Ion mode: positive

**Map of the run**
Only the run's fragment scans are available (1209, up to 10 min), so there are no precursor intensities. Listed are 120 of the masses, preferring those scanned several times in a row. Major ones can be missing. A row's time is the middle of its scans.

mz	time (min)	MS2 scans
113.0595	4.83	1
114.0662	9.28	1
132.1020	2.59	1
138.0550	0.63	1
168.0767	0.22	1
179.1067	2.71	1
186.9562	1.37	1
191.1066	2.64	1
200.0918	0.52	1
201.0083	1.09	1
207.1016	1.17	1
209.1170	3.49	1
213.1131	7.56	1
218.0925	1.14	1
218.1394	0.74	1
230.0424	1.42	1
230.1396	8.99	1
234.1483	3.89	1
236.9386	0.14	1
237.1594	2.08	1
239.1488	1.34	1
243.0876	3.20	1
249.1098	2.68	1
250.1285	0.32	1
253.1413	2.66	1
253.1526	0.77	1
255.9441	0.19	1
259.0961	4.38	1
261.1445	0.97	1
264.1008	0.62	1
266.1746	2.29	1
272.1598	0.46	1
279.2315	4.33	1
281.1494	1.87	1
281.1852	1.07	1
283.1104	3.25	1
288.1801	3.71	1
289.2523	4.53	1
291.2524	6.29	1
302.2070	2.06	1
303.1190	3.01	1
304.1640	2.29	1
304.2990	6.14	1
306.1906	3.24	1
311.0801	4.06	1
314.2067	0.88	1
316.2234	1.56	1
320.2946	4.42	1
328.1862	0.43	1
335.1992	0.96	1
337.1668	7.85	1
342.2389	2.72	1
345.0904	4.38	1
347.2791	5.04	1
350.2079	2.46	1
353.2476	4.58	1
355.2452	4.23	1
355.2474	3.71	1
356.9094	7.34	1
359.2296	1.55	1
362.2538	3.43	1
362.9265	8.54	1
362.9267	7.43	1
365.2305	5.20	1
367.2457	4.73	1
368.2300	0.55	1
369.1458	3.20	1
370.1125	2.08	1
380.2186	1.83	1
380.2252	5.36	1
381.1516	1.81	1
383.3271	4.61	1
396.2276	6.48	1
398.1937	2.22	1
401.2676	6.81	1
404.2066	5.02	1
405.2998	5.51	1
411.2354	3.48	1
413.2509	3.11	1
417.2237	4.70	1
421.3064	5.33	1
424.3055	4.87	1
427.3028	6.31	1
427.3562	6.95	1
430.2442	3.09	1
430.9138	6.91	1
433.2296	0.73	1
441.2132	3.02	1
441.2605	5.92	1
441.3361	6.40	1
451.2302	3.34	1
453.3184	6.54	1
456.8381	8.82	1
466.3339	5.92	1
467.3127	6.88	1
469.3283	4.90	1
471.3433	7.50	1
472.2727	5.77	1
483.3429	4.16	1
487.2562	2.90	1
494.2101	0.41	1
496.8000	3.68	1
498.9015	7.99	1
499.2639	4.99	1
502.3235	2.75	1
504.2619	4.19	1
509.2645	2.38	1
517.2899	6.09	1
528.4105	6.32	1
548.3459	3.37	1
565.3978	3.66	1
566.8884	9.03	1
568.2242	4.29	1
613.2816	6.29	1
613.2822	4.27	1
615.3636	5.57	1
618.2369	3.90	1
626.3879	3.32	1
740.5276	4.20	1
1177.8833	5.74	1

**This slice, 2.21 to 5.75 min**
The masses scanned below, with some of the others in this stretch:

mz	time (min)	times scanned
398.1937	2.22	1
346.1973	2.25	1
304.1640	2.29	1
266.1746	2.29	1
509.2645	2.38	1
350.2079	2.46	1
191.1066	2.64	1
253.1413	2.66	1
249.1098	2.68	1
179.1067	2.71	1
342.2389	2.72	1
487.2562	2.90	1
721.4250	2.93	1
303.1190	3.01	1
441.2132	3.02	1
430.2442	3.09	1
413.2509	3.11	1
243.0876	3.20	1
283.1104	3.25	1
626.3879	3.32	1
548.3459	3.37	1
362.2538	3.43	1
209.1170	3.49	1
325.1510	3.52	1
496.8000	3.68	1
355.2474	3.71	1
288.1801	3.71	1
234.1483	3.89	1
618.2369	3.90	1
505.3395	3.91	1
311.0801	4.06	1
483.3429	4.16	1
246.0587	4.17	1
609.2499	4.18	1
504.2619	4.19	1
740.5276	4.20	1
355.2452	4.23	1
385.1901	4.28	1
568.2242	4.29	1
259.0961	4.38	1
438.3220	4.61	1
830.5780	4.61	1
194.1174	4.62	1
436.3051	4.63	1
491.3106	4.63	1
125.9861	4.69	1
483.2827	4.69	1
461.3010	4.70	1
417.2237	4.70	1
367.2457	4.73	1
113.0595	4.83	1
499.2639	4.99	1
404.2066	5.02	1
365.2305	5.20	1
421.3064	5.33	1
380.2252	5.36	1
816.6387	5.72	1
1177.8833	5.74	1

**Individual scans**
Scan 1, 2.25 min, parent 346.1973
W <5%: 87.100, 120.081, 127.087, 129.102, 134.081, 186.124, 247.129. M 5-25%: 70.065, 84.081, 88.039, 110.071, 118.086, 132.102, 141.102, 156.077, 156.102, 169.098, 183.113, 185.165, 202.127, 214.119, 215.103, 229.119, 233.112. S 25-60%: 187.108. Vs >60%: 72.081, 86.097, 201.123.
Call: Tentatively Asp-Leu-Val, CC(C)CC(NC(=O)C(N)CC(=O)O)C(=O)NC(C(=O)O)C(C)C or a related isomer (C15H27N3O6, [M+H]+).
Fragment ions: 247.129: C10H19N2O5+ loss of C5H9NO | 233.112: C9H17N2O5+ loss of C6H11NO | 229.119: C10H17N2O4+ loss of C5H11NO2 | 215.103: C9H15N2O4+ loss of C6H13NO2 | 214.119: C9H16N3O3+ loss of C6H12O3 | 201.123: C9H17N2O3+ loss of C6H11NO3 | 187.108: C8H15N2O3+ loss of C7H13NO3 | 186.124: C8H16N3O2+ loss of C7H12O4 | 185.165: C10H21N2O+ loss of C5H7NO5 | 183.113: C9H15N2O2+ loss of C6H13NO4 | 169.098: C8H13N2O2+ loss of C7H15NO4 | 156.102: C8H14NO2+ loss of C7H14N2O4 | 156.077: C6H10N3O2+ loss of C9H18O4 | 141.102: C7H13N2O+ | 134.081: C5H12NO3+ | 132.102: C6H14NO2+ | 129.102: C6H13N2O+ | 127.087: C6H11N2O+ | 120.081: C8H10N+ | 118.086: C5H12NO2+ | 110.071: C5H8N3+ | 88.039: C3H6NO2+ | 86.097: C5H12N+ | 84.081: C5H10N+ | 72.081: C4H10N+ | 70.065: C4H8N+
Possible structures for C15H27N3O6 [M+H]+ (probability): Asp-Leu-Val, CC(C)CC(NC(=O)C(N)CC(=O)O)C(=O)NC(C(=O)O)C(C)C, p=8% | Asp-Ile-Val, CCC(C)C(NC(=O)C(N)CC(=O)O)C(=O)NC(C(=O)O)C(C)C, p=7% | not listed, p=85%

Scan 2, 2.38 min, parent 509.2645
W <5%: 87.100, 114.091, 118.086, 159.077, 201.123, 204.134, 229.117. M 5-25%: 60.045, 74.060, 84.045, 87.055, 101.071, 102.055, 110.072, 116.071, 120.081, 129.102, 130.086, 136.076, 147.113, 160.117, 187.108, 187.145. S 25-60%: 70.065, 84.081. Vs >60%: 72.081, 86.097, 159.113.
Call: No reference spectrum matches. Formula candidates: C29H37N2O6+, score 0.63. Assuming C29H37N2O6+: fragments: 201.123 C9H17N2O3+, 187.145 C9H19N2O2+, 187.108 C8H15N2O3+, 159.113 C7H15N2O2+, 147.113 C6H15N2O2+, 136.076 C8H10NO+, 130.086 C6H12NO2+, 129.102 C6H13N2O+, 120.081 C8H10N+, 118.086 C5H12NO2+, 116.071 C5H10NO2+, 102.055 C4H8NO2+, 101.071 C4H9N2O+, 87.055 C3H7N2O+, 86.097 C5H12N+, 84.081 C5H10N+, 84.045 C4H6NO+, 74.060 C3H8NO+, 72.081 C4H10N+, 70.065 C4H8N+, 60.045 C2H6NO+.

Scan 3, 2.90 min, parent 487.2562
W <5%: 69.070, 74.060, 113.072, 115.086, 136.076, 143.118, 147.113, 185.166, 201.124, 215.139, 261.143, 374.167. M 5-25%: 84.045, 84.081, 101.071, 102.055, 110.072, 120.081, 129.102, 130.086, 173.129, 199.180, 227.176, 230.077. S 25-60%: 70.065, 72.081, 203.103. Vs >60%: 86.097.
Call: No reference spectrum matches. No confident formula. Low-mass fragments fit 173.129 C8H17N2O2+, 130.086 C6H12NO2+, 129.102 C6H13N2O+, 120.081 C8H10N+, 110.072 C5H8N3+, 102.055 C4H8NO2+, 101.071 C4H9N2O+, 86.097 C5H12N+, 84.081 C5H10N+, 84.045 C4H6NO+, 72.081 C4H10N+, 70.065 C4H8N+.

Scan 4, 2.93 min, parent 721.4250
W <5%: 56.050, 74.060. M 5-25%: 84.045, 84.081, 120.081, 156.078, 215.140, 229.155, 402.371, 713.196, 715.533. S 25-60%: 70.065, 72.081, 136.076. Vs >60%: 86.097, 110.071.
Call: Ion C34H57N8O9+, likely [M+H]+ of C34H56N8O9; structure open. A better scan would help confirm this.
Fragment ions: 229.155: C11H21N2O3+ | 215.140: C10H19N2O3+ | 156.078: C6H10N3O2+ | 136.076: C8H10NO+ | 120.081: C8H10N+ | 110.071: C5H8N3+ | 86.097: C5H12N+ | 84.081: C5H10N+ | 84.045: C4H6NO+ | 74.060: C3H8NO+ | 72.081: C4H10N+ | 70.065: C4H8N+ | 56.050: C3H6N+

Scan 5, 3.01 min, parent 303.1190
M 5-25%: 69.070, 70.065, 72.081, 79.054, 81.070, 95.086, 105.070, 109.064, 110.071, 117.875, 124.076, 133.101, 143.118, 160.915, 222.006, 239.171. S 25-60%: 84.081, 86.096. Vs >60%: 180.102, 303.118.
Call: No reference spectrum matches. Formula candidates: C12H19N2O7+, score 0.71. If right, neutral C12H18N2O7, [M+H]+. Assuming C12H19N2O7+: fragment formulas: 180.102 C10H14NO2+, 143.118 C7H15N2O+, 133.101 C10H13+, 124.076 C7H10NO+, 109.064 C7H9O+, 105.070 C8H9+, 95.086 C7H11+, 86.096 C5H12N+, 84.081 C5H10N+, 81.070 C6H9+, 79.054 C6H7+, 72.081 C4H10N+, 70.065 C4H8N+, 69.070 C5H9+.

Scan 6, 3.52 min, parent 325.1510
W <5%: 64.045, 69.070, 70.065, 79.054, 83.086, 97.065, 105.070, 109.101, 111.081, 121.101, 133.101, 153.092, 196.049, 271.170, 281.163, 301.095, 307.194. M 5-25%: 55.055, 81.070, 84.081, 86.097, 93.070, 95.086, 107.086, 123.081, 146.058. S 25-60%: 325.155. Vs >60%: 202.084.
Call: Ion formula probably C17H22N2NaO3+. A better scan would help confirm this.
Fragment ions: 325.155: precursor | 281.163: C16H22N2NaO+ loss of CO2 | 202.084: C10H13NNaO2+ loss of C7H9NO | 146.058: C7H9NNaO+ loss of C10H13NO2 | 133.101: C10H13+ loss of C7H9N2NaO3 | 123.081: C8H11O+ | 107.086: C8H11+ | 95.086: C7H11+ | 93.070: C7H9+ | 86.097: C5H12N+ | 84.081: C5H10N+ | 81.070: C6H9+ | 79.054: C6H7+ | 55.055: C4H7+

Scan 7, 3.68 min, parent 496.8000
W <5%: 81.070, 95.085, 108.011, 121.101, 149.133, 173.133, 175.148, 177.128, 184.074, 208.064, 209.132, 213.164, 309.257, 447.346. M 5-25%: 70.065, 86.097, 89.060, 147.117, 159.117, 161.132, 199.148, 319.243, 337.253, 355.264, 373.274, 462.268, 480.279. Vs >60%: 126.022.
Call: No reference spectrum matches. No confident formula. Low-mass fragments fit 161.132 C12H17+, 159.117 C12H15+, 147.117 C11H15+, 89.060 C4H9O2+, 86.097 C5H12N+, 70.065 C4H8N+.

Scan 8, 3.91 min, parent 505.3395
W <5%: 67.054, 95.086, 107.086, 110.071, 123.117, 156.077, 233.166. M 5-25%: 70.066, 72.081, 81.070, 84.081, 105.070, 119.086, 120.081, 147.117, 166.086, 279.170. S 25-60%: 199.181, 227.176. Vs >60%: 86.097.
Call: Tentatively CC(C)CC(N)C(=O)NC(CC(C)C)C(=O)NC(CC(C)C)C(=O)NC(Cc1ccccc1)C(=O)O or a related isomer (C27H44N4O5, [M+H]+). Class: Polypeptides.
Fragment ions: 279.170: C15H23N2O3+ | 227.176: C12H23N2O2+ | 199.181: C11H23N2O+ | 166.086: C9H12NO2+ | 147.117: C11H15+ | 123.117: C9H15+ | 120.081: C8H10N+ | 119.086: C9H11+ | 105.070: C8H9+ | 86.097: C5H12N+ | 84.081: C5H10N+ | 81.070: C6H9+ | 72.081: C4H10N+ | 70.066: C4H8N+
Possible structures for C27H44N4O5 [M+H]+ (probability): CC(C)CC(N)C(=O)NC(CC(C)C)C(=O)NC(CC(C)C)C(=O)NC(Cc1ccccc1)C(=O)O, p=15% | CCC(C)C(N)C(=O)NC(C(=O)NC(C(=O)NC(Cc1ccccc1)C(=O)O)C(C)CC)C(C)CC, p=6% | not listed, p=79%

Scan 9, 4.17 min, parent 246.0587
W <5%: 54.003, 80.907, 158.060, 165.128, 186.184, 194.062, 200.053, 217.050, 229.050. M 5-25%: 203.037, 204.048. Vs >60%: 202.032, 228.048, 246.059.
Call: Ion C13H12NO2S+, likely [M+H]+ of C13H11NO2S; structure open.
Fragment ions: 246.059: precursor | 228.048: C13H10NOS+ loss of H2O | 204.048: C11H10NOS+ loss of C2H2O | 202.032: C11H8NOS+ loss of C2H4O | 158.060: C10H8NO+ loss of C3H4OS

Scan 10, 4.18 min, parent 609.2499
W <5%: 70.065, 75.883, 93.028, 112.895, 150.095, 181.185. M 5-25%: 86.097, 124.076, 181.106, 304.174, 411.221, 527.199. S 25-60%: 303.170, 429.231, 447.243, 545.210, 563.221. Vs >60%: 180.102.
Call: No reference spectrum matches. No confident formula. Low-mass fragments fit 124.076 C7H10NO+, 86.097 C5H12N+.

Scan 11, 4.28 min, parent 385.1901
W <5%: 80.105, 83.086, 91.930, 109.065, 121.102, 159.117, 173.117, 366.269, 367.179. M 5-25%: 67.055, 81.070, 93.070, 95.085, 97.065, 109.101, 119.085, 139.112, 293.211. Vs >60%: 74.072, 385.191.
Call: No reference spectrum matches. Formula candidates: C17H29N4O4S+, score 0.34. Low-mass fragments fit 139.112 C9H15O+, 119.085 C9H11+, 109.101 C8H13+, 97.065 C6H9O+, 95.085 C7H11+, 93.070 C7H9+, 81.070 C6H9+, 74.072 C2H8N3+, 67.055 C5H7+.

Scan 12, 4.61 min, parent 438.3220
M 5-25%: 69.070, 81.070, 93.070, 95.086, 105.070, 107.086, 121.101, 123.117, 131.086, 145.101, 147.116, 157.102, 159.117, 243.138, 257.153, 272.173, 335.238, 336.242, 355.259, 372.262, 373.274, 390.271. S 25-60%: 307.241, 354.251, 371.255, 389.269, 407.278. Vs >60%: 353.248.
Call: [M+NH4]+ of C25H40O5; best candidate, uncertain: COC(=O)CCC(C)C1CCC2C3C(O)CC4CC(O)CCC4(C)C3CC(=O)C12C. Class: Steroids and steroid derivatives.
Fragment ions: 407.278: C24H39O5+ loss of CH5N | 389.269: C24H37O4+ | 373.274: C24H37O3+ | 353.248: C24H33O2+ | 335.238: C24H31O+ | 307.241: C23H31+ | 159.117: C12H15+ | 157.102: C12H13+ | 147.116: C11H15+ | 145.101: C11H13+ | 131.086: C10H11+ | 123.117: C9H15+ | 121.101: C9H13+ | 107.086: C8H11+ | 105.070: C8H9+ | 95.086: C7H11+ | 93.070: C7H9+ | 81.070: C6H9+ | 69.070: C5H9+
Possible structures for C25H40O5 [M+NH4]+ (probability): COC(=O)CCC(C)C1CCC2C3C(O)CC4CC(O)CCC4(C)C3CC(=O)C12C, p=51% | COC(=O)CCC(C)C1CCC2C3CCC4CC(O)CCC4(C)C3C(O)C(=O)C12C, p=5% | not listed, p=44%

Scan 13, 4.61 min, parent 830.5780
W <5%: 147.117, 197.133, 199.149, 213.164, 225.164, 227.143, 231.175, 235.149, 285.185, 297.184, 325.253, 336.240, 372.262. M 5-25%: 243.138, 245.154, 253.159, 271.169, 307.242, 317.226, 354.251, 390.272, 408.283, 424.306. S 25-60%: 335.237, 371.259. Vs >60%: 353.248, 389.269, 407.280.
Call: Likely 3-Dehydrocholic acid, CC(CCC(=O)O)C1CCC2C3C(O)CC4CC(=O)CCC4(C)C3CC(O)C12C or a close isomer (C24H38O5, [2M+NH4]+). Class: Steroids and steroid derivatives. Another ion of the same compound would help confirm this.
Fragment ions: 424.306: C24H42NO5+ | 407.280: C24H39O5+ | 389.269: C24H37O4+ | 371.259: C24H35O3+ | 353.248: C24H33O2+ | 335.237: C24H31O+ | 317.226: C24H29+ | 307.242: C23H31+ | 271.169: C18H23O2+ | 253.159: C18H21O+ | 245.154: C16H21O2+ | 243.138: C16H19O2+

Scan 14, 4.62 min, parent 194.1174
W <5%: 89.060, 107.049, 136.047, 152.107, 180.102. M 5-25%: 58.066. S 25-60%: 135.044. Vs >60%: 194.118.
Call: [M]+ of C11H16NO2; best candidate, uncertain: (4-carboxyphenyl)methyl-trimethylazanium, C[N+](C)(C)Cc1ccc(C(=O)O)cc1.
Fragment ions: 194.118: precursor | 135.044: C8H7O2+ loss of C3H9N | 107.049: C7H7O+ loss of C4H9NO | 58.066: C3H8N+ loss of C8H8O2
Possible structures for C11H16NO2 [M]+ (probability): (4-carboxyphenyl)methyl-trimethylazanium, C[N+](C)(C)Cc1ccc(C(=O)O)cc1, p=58% | (3-carboxyphenyl)methyl-trimethylazanium, C[N+](C)(C)Cc1cccc(C(=O)O)c1, p=6% | not listed, p=36%

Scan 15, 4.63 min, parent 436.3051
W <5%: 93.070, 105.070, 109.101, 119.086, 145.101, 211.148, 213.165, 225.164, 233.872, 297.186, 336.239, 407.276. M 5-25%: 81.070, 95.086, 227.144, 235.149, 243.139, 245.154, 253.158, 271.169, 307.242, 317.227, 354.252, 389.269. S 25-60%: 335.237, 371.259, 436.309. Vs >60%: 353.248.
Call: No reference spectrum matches. Formula candidates: C25H42NO5+, score 0.61. Assuming C25H42NO5+: peaks explained: 389.269 C24H37O4+, 371.259 C24H35O3+, 353.248 C24H33O2+, 335.237 C24H31O+, 317.227 C24H29+, 307.242 C23H31+, 245.154 C16H21O2+, 235.149 C18H19+, 227.144 C16H19O+, 145.101 C11H13+, 95.086 C7H11+, 81.070 C6H9+.

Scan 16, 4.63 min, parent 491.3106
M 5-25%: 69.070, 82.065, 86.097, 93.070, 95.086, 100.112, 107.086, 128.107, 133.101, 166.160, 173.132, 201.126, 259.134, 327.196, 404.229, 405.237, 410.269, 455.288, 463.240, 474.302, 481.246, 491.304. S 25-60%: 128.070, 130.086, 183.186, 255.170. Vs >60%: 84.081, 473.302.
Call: Ion formula probably C27H43N2O6+.
Fragment ions: 473.302: C27H41N2O5+ loss of H2O | 410.269: C26H36NO3+ | 327.196: C21H27O3+ loss of C6H16N2O3 | 259.134: C16H19O3+ | 255.170: C13H23N2O3+ | 183.186: C11H23N2+ | 173.132: C13H17+ | 166.160: C11H20N+ | 133.101: C10H13+ | 130.086: C6H12NO2+ | 128.107: C7H14NO+ | 128.070: C6H10NO2+ | 107.086: C8H11+ | 100.112: C6H14N+ | 95.086: C7H11+ | 93.070: C7H9+ | 86.097: C5H12N+ | 84.081: C5H10N+ | 82.065: C5H8N+ | 69.070: C5H9+

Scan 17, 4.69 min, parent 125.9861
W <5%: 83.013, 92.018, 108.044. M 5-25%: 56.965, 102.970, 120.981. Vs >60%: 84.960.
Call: Probably not a sample metabolite as such: calcium adduct ion, CaC3H4NO2+.

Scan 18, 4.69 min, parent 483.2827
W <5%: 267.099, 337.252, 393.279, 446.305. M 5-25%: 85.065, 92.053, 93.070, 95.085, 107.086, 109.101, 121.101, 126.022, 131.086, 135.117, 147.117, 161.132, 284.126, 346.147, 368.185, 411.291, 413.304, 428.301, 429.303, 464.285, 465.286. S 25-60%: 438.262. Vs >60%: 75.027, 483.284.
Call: Composition C26H40N2NaO5+; not identified further. Another ion of the same compound would help confirm this.

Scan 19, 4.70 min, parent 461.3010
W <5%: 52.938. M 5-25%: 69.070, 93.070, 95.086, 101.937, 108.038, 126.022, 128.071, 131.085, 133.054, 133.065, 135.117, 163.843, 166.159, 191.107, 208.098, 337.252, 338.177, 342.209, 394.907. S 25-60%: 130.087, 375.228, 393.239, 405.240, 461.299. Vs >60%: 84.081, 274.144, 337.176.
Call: Ion C26H41N2O5+, likely [M+H]+ of C26H40N2O5; structure open.
Fragment ions: 461.299: precursor | 405.240: C22H33N2O5+ loss of C4H8 | 393.239: C21H33N2O5+ loss of C5H8 | 375.228: C21H31N2O4+ loss of C5H10O | 337.252: C24H33O+ loss of C2H8N2O4 | 337.176: C17H25N2O5+ loss of C9H16 | 274.144: C16H20NO3+ loss of C10H21NO2 | 208.098: C11H14NO3+ | 191.107: C12H15O2+ | 166.159: C11H20N+ | 135.117: C10H15+ | 133.065: C9H9O+ | 131.085: C10H11+ | 130.087: C6H12NO2+ | 128.071: C6H10NO2+ | 95.086: C7H11+ | 93.070: C7H9+ | 84.081: C5H10N+ | 69.070: C5H9+

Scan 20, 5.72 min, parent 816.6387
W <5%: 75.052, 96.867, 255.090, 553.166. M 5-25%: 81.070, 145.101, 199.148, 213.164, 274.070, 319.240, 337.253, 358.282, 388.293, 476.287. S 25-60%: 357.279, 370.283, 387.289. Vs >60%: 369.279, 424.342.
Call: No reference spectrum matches. No confident formula. Low-mass fragments fit 145.101 C11H13+, 81.070 C6H9+.

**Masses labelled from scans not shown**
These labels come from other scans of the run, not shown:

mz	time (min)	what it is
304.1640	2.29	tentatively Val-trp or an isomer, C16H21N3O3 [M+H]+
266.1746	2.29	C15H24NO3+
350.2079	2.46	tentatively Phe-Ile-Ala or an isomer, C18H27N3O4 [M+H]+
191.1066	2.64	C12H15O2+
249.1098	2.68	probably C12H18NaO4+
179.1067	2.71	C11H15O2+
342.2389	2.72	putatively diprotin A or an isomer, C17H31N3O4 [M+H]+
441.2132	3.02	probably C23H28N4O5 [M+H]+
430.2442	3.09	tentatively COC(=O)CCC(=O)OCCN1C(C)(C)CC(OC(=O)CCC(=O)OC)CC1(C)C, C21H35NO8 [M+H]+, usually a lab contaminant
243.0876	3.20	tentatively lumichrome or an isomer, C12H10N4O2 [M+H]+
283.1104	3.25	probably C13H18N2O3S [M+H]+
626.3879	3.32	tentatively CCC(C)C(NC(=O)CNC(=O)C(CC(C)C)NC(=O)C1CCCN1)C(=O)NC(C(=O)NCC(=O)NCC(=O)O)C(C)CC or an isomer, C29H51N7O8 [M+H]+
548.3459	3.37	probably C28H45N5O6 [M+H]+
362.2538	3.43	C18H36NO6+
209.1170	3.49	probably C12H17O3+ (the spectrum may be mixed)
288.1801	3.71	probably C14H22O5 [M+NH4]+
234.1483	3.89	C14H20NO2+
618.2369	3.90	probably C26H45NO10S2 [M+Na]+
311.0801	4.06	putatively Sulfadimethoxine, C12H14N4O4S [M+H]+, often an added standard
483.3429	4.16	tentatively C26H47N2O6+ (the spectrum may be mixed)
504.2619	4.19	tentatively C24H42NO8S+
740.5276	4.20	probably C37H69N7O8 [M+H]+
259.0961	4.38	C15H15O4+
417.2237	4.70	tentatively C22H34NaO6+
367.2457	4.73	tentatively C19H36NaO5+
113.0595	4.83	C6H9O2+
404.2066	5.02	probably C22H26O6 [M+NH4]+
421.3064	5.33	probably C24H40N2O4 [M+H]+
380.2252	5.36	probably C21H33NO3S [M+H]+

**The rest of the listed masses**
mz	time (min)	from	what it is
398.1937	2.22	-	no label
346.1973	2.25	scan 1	tentatively Asp-Leu-Val or an isomer, C15H27N3O6 [M+H]+
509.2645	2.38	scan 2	no label
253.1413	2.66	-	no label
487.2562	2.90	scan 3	no label
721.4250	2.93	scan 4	probably C34H56N8O9 [M+H]+
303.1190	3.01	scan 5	no label
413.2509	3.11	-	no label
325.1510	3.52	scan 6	tentatively C17H22N2NaO3+
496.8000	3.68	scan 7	no label
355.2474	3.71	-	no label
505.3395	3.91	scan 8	tentatively CC(C)CC(N)C(=O)NC(CC(C)C)C(=O)NC(CC(C)C)C(=O)NC(Cc1ccccc1)C(=O)O or an isomer, C27H44N4O5 [M+H]+
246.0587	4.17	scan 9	probably C13H11NO2S [M+H]+
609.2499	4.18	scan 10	no label
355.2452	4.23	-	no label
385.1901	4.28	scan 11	no label
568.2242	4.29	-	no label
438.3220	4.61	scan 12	tentatively COC(=O)CCC(C)C1CCC2C3C(O)CC4CC(O)CCC4(C)C3CC(=O)C12C, C25H40O5 [M+NH4]+
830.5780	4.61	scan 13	likely 3-Dehydrocholic acid or an isomer, C24H38O5 [2M+NH4]+
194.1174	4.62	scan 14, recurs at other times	tentatively (4-carboxyphenyl)methyl-trimethylazanium, C11H16NO2 [M]+, usually a lab contaminant (perhaps background, or a peak's tail)
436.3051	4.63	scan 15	no label
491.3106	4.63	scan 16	tentatively C27H43N2O6+
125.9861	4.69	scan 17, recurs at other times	probably a calcium adduct ion (perhaps background, or a peak's tail)
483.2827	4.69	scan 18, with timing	probably [M+Na]+ of the molecule that gives 461.3010 (C26H40N2O5)
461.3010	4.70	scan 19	probably C26H40N2O5 [M+H]+
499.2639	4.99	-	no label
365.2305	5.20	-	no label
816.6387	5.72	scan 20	no label
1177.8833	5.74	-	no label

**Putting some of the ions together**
- At 4.70 min, 2 masses probably come from one molecule, C26H40N2O5: 461.3010 [M+H]+ and 483.2827 [M+Na]+.